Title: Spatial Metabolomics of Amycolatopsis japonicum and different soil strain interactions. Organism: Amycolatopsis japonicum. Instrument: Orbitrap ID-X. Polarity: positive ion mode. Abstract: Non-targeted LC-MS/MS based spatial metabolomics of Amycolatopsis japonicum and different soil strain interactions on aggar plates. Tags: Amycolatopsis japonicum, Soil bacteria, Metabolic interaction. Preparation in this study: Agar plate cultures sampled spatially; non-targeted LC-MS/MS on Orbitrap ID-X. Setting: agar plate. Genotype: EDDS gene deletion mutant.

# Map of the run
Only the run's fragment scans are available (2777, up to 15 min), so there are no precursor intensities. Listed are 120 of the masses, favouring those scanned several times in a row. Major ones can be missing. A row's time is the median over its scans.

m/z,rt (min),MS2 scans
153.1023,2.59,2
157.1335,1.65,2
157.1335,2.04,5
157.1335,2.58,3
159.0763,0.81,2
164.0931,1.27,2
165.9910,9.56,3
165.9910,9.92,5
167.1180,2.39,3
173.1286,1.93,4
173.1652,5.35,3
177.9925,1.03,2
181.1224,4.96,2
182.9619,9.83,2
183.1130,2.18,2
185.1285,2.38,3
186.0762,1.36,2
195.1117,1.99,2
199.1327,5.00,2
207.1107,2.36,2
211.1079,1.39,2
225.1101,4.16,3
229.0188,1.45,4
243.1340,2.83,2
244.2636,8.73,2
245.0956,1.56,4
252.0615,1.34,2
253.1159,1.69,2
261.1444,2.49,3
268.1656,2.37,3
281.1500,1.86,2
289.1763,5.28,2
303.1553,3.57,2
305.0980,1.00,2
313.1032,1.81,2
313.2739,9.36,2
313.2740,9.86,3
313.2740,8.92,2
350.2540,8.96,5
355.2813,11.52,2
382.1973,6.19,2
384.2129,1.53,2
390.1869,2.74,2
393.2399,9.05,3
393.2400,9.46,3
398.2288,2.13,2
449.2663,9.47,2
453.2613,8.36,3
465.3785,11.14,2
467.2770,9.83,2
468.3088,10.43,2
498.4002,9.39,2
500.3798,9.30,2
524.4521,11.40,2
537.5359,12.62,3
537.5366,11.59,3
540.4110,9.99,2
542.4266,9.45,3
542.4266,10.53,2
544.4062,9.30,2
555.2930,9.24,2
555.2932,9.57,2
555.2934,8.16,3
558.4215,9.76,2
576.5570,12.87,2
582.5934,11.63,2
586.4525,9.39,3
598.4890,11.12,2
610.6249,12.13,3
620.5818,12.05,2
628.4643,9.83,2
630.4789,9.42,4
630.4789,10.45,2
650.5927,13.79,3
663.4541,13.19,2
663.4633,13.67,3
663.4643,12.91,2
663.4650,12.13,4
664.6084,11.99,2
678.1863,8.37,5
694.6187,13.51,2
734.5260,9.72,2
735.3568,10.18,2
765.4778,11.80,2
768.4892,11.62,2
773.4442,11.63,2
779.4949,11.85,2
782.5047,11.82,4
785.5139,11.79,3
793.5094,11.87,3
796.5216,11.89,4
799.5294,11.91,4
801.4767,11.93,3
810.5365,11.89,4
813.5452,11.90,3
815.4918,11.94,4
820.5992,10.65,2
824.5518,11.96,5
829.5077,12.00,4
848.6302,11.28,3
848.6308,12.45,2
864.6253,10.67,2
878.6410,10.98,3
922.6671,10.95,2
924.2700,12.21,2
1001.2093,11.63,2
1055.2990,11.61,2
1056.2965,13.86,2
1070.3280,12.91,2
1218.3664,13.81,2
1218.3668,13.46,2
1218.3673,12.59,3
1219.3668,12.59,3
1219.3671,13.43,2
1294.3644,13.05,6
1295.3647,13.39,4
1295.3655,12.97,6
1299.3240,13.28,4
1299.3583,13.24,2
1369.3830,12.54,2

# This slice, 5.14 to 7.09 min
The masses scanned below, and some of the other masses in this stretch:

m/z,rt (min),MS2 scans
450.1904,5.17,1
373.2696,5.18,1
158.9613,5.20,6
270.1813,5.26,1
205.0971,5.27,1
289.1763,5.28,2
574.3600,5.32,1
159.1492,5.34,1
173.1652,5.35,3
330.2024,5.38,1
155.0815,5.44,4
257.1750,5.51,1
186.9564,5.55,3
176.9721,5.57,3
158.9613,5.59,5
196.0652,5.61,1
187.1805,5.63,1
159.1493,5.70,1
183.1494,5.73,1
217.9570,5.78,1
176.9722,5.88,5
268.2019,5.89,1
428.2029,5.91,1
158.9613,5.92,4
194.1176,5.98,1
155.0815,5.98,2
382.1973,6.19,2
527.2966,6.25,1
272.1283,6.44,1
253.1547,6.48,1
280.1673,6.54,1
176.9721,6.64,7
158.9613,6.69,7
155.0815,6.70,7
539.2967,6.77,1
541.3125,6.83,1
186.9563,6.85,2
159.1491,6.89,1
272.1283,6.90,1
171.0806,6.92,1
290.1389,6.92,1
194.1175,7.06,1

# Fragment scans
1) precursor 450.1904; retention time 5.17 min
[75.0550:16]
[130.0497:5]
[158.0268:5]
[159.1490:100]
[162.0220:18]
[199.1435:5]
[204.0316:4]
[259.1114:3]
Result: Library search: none. Ranked ion formulas (unconfirmed): C18H32N3O8S+, score 0.64. If right, neutral C18H31N3O8S, [M+H]+. Assuming C18H32N3O8S+: assigned product ions: 199.1435 C10H19N2O2+, 162.0220 C5H8NO3S+, 159.1490 C8H19N2O+, 158.0268 C6H8NO2S+, 130.0497 C5H8NO3+, 75.0550 C2H7N2O+.

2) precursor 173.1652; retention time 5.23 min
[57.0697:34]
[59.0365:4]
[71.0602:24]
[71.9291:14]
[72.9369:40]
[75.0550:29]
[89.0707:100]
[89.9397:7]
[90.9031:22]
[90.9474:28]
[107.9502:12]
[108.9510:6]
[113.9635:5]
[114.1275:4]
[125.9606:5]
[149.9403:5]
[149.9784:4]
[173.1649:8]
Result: Ion formula probably C9H21N2O+.
Peaks: 57.0697 C4H9+ | 71.0602 C3H7N2+ | 75.0550 C2H7N2O+ (loss of C7H14) | 89.0707 C3H9N2O+ (loss of C6H12) | 114.1275 C7H16N+ (loss of C2H5NO) | 173.1649 C9H21N2O+ (precursor)

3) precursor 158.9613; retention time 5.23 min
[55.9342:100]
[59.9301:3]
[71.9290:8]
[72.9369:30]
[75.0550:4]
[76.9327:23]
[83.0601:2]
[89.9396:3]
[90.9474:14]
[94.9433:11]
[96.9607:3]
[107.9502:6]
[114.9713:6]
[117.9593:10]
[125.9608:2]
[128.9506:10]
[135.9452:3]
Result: Reads as salt cluster ion.

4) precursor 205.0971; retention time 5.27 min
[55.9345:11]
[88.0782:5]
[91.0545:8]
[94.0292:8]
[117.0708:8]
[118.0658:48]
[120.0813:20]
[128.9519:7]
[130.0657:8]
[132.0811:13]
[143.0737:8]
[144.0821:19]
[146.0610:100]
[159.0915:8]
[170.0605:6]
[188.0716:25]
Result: Composition C11H13N2O2+; not identified further. A better scan would help confirm this.

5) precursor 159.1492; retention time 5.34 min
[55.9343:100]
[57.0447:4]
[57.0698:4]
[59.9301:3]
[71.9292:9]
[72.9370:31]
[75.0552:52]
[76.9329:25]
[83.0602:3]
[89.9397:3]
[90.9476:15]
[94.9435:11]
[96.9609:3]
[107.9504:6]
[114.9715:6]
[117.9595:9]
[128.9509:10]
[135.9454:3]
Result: Likely formula C8H18N2O ([M+H]+, ion C8H19N2O+). Much of the strong signal is not assigned to this ion.

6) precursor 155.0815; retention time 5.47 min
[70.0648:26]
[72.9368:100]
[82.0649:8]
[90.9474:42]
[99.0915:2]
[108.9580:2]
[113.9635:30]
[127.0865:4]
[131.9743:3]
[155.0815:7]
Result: Ion formula probably C7H11N2O2+. Much of the strong signal is not assigned to this ion.

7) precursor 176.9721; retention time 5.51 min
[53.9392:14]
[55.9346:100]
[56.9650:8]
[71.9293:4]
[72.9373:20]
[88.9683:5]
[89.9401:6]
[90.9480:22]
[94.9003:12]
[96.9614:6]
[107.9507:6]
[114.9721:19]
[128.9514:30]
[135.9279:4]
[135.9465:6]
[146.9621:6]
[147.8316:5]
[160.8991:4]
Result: Reads as inorganic or metal-containing ion.

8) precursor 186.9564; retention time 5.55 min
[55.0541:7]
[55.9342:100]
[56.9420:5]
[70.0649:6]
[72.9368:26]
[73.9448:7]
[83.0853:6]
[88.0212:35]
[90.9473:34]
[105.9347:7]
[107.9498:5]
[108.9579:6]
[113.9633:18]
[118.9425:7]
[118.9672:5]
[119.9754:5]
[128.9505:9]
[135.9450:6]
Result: Reads as inorganic or metal-containing ion.

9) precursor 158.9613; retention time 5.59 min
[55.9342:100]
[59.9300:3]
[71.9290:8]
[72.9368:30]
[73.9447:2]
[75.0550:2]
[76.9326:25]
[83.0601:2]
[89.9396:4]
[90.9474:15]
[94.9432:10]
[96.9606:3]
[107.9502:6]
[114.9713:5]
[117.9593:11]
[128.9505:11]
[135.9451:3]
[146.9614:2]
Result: Reads as salt cluster ion.

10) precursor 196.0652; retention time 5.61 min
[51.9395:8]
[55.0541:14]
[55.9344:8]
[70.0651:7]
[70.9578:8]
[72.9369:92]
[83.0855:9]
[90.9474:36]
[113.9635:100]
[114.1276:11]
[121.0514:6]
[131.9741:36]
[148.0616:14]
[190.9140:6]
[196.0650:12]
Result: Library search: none. No confident formula. Precursor loses CH4S to 148.0616. Low-mass fragments fit 148.0616 C6H6N5+, 70.0651 C4H8N+, 55.0541 C4H7+.

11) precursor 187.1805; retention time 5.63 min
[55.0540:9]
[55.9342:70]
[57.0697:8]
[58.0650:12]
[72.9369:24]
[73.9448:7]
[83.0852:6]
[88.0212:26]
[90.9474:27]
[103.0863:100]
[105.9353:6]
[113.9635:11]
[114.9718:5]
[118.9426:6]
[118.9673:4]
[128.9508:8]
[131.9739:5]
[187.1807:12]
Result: Likely formula C10H22N2O ([M+H]+, ion C10H23N2O+). Much of the strong signal is not assigned to this ion.

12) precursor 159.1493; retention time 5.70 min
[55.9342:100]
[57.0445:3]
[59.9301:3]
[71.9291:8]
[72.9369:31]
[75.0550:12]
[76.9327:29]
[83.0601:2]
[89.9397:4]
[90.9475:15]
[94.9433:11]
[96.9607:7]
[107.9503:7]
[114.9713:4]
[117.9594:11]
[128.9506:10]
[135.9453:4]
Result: Likely formula C8H18N2O ([M+H]+, ion C8H19N2O+). Much of the strong signal is not assigned to this ion.

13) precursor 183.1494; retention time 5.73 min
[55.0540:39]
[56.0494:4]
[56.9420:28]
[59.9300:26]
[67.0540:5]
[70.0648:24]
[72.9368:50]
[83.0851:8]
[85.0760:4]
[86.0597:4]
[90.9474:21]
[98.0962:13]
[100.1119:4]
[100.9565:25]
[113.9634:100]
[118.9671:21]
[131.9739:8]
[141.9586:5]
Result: Ion formula probably C10H19N2O+. This ion alone may not settle the call. Much of the strong signal is not assigned to this ion.

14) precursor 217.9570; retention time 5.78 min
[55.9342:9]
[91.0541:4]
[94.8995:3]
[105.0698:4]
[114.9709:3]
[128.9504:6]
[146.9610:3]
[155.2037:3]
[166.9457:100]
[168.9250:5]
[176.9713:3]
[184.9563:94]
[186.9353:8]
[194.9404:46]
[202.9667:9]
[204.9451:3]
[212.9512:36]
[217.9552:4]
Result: Reads as inorganic or metal-containing ion.

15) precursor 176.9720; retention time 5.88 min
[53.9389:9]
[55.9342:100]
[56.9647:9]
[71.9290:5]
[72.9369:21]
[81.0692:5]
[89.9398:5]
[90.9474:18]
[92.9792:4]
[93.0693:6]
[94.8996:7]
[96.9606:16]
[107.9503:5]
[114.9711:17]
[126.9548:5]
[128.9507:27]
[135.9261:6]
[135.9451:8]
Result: Reads as inorganic or metal-containing ion.

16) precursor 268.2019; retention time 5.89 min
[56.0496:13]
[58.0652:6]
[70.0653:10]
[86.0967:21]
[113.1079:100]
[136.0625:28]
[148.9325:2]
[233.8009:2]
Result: Ion formula probably C14H26N3O2+.
Peaks: 56.0496 C3H6N+ | 58.0652 C3H8N+ | 70.0653 C4H8N+ | 86.0967 C5H12N+ | 113.1079 C6H13N2+ | 136.0625 C7H8N2O+•

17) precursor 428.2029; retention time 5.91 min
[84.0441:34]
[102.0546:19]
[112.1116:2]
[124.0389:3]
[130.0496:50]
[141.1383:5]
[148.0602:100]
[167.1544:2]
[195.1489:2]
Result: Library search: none. Ranked ion formulas (unconfirmed): C19H30N3O8+, score 0.72. If right, neutral C19H29N3O8, [M+H]+. Assuming C19H30N3O8+: peaks explained: 148.0602 C5H10NO4+, 141.1383 C8H17N2+, 130.0496 C5H8NO3+, 102.0546 C4H8NO2+, 84.0441 C4H6NO+.

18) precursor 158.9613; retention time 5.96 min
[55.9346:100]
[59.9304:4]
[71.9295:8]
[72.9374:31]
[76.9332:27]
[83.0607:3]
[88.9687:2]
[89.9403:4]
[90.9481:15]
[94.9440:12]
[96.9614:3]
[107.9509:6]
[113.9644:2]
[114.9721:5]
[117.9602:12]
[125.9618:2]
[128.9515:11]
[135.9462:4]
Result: Reads as salt cluster ion.

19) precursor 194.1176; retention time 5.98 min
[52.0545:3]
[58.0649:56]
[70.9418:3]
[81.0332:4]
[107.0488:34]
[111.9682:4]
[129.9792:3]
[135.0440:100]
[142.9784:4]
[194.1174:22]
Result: Tentatively (4-carboxyphenyl)methyl-trimethylazanium, C[N+](C)(C)Cc1ccc(C(=O)O)cc1 (C11H16NO2, [M]+).
Peaks: 58.0649 C3H8N+ | 81.0332 C5H5O+ | 107.0488 C7H7O+ (loss of C4H9NO) | 135.0440 C8H7O2+ (loss of C3H9N) | 194.1174 C11H16NO2+ (precursor)
Chance of each structure for C11H16NO2 [M]+: (4-carboxyphenyl)methyl-trimethylazanium, C[N+](C)(C)Cc1ccc(C(=O)O)cc1 (58%) | (3-carboxyphenyl)methyl-trimethylazanium, C[N+](C)(C)Cc1cccc(C(=O)O)c1 (6%) | other (36%)

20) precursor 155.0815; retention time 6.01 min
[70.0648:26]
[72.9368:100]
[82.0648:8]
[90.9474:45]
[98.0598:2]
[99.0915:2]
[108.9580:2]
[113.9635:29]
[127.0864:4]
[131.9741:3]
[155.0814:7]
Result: Ion formula probably C7H11N2O2+. Much of the strong signal is not assigned to this ion.

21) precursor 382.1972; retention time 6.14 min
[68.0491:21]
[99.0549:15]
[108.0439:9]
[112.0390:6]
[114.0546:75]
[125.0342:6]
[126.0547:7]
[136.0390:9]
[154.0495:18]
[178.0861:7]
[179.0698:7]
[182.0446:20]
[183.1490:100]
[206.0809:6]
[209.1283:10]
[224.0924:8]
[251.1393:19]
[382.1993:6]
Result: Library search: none. Ranked ion formulas (unconfirmed): C18H28N3O6+, score 0.64. If right, neutral C18H27N3O6, [M+H]+. Assuming C18H28N3O6+: fragment formulas: 251.1393 C13H19N2O3+, 224.0924 C11H14NO4+, 209.1283 C11H17N2O2+, 206.0809 C11H12NO3+, 183.1490 C10H19N2O+, 182.0446 C8H8NO4+, 179.0698 C10H11O3+, 178.0861 C10H12NO2+, 154.0495 C7H8NO3+, 136.0390 C7H6NO2+, 126.0547 C6H8NO2+, 125.0342 C5H5N2O2+, 114.0546 C5H8NO2+, 112.0390 C5H6NO2+, 108.0439 C6H6NO+, 99.0549 C4H7N2O+, 68.0491 C4H6N+.

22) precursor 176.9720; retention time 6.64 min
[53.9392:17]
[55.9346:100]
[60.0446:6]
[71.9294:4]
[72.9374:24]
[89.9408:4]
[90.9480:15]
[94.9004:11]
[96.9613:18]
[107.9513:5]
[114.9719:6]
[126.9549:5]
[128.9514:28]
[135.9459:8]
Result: Reads as inorganic or metal-containing ion.

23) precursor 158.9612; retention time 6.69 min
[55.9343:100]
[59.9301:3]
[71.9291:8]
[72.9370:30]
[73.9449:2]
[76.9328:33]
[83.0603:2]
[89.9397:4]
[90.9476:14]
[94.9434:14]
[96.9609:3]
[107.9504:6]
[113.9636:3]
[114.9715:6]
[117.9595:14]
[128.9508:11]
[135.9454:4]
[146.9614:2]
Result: Reads as inorganic or metal-containing ion.

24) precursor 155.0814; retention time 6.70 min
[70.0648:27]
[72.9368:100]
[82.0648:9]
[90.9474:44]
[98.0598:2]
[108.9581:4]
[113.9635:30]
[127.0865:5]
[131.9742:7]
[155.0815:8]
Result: Ion formula probably C7H11N2O2+. Much of the strong signal is not assigned to this ion.

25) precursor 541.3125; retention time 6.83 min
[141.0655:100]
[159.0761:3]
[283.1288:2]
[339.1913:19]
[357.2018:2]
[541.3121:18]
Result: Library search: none. Ranked ion formulas (unconfirmed): C27H45N2O9+, score 0.80. Assuming C27H45N2O9+: fragments: 339.1913 C17H27N2O5+, 141.0655 C6H9N2O2+.

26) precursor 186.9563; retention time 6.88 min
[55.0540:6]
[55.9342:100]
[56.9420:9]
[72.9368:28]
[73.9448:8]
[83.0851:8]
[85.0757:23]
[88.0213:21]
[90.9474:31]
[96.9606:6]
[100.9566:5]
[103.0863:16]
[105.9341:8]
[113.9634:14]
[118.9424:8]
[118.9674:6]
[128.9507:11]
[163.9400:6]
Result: Reads as inorganic or metal-containing ion.

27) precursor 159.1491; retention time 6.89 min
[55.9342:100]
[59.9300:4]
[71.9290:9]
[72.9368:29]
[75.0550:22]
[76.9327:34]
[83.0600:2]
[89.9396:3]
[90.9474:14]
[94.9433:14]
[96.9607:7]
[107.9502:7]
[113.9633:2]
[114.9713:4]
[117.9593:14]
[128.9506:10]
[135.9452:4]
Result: Likely formula C8H18N2O ([M+H]+, ion C8H19N2O+). Much of the strong signal is not assigned to this ion.

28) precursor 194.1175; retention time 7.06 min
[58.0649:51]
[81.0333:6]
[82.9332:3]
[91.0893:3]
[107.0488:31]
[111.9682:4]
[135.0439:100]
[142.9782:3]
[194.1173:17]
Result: Tentatively (4-carboxyphenyl)methyl-trimethylazanium, C[N+](C)(C)Cc1ccc(C(=O)O)cc1 (C11H16NO2, [M]+).
Peaks: 58.0649 C3H8N+ | 81.0333 C5H5O+ | 107.0488 C7H7O+ (loss of C4H9NO) | 135.0439 C8H7O2+ (loss of C3H9N) | 194.1173 C11H16NO2+ (precursor)
Chance of each structure for C11H16NO2 [M]+: (4-carboxyphenyl)methyl-trimethylazanium, C[N+](C)(C)Cc1ccc(C(=O)O)cc1 (57%) | (3-carboxyphenyl)methyl-trimethylazanium, C[N+](C)(C)Cc1cccc(C(=O)O)c1 (6%) | other (37%)

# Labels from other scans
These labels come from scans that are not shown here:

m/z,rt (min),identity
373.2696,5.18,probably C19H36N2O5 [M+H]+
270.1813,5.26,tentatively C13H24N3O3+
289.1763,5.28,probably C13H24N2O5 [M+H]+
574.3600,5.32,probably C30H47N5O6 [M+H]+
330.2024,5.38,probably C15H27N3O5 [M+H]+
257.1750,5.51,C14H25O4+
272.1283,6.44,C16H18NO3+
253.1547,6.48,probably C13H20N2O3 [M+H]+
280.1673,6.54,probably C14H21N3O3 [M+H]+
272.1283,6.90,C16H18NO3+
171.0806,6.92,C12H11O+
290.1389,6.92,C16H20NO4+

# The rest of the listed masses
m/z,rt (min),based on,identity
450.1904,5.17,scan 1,no label
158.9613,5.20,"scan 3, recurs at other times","probably a salt cluster ion (perhaps background, or a peak's tail)"
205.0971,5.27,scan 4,probably C11H13N2O2+
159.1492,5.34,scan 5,probably C8H18N2O [M+H]+ (the spectrum may be mixed)
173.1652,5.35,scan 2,tentatively C9H21N2O+
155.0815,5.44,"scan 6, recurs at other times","tentatively C7H11N2O2+ (the spectrum may be mixed) (perhaps background, or a peak's tail)"
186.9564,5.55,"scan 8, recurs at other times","probably an inorganic or metal-containing ion (perhaps background, or a peak's tail)"
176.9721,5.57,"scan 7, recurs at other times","probably an inorganic or metal-containing ion (perhaps background, or a peak's tail)"
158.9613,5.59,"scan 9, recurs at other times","probably a salt cluster ion (perhaps background, or a peak's tail)"
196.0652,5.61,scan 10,no label
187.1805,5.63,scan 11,probably C10H22N2O [M+H]+ (the spectrum may be mixed)
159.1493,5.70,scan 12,probably C8H18N2O [M+H]+ (the spectrum may be mixed)
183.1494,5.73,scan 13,tentatively C10H19N2O+ (the spectrum may be mixed)
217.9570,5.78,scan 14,probably an inorganic or metal-containing ion
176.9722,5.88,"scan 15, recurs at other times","probably an inorganic or metal-containing ion (perhaps background, or a peak's tail)"
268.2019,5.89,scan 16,tentatively C14H26N3O2+
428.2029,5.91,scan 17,no label
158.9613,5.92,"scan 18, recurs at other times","probably a salt cluster ion (perhaps background, or a peak's tail)"
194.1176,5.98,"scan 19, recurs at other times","tentatively (4-carboxyphenyl)methyl-trimethylazanium, C11H16NO2 [M]+, usually a lab contaminant (perhaps background, or a peak's tail)"
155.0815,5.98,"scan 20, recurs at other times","tentatively C7H11N2O2+ (the spectrum may be mixed) (perhaps background, or a peak's tail)"
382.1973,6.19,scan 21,no label
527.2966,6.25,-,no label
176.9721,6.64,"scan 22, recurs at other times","probably an inorganic or metal-containing ion (perhaps background, or a peak's tail)"
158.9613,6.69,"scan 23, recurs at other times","probably an inorganic or metal-containing ion (perhaps background, or a peak's tail)"
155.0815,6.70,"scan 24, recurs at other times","tentatively C7H11N2O2+ (the spectrum may be mixed) (perhaps background, or a peak's tail)"
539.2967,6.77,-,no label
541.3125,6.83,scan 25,no label
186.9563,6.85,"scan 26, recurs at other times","probably an inorganic or metal-containing ion (perhaps background, or a peak's tail)"
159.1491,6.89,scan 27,probably C8H18N2O [M+H]+ (the spectrum may be mixed)
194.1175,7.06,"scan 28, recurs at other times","tentatively (4-carboxyphenyl)methyl-trimethylazanium, C11H16NO2 [M]+, usually a lab contaminant (perhaps background, or a peak's tail)"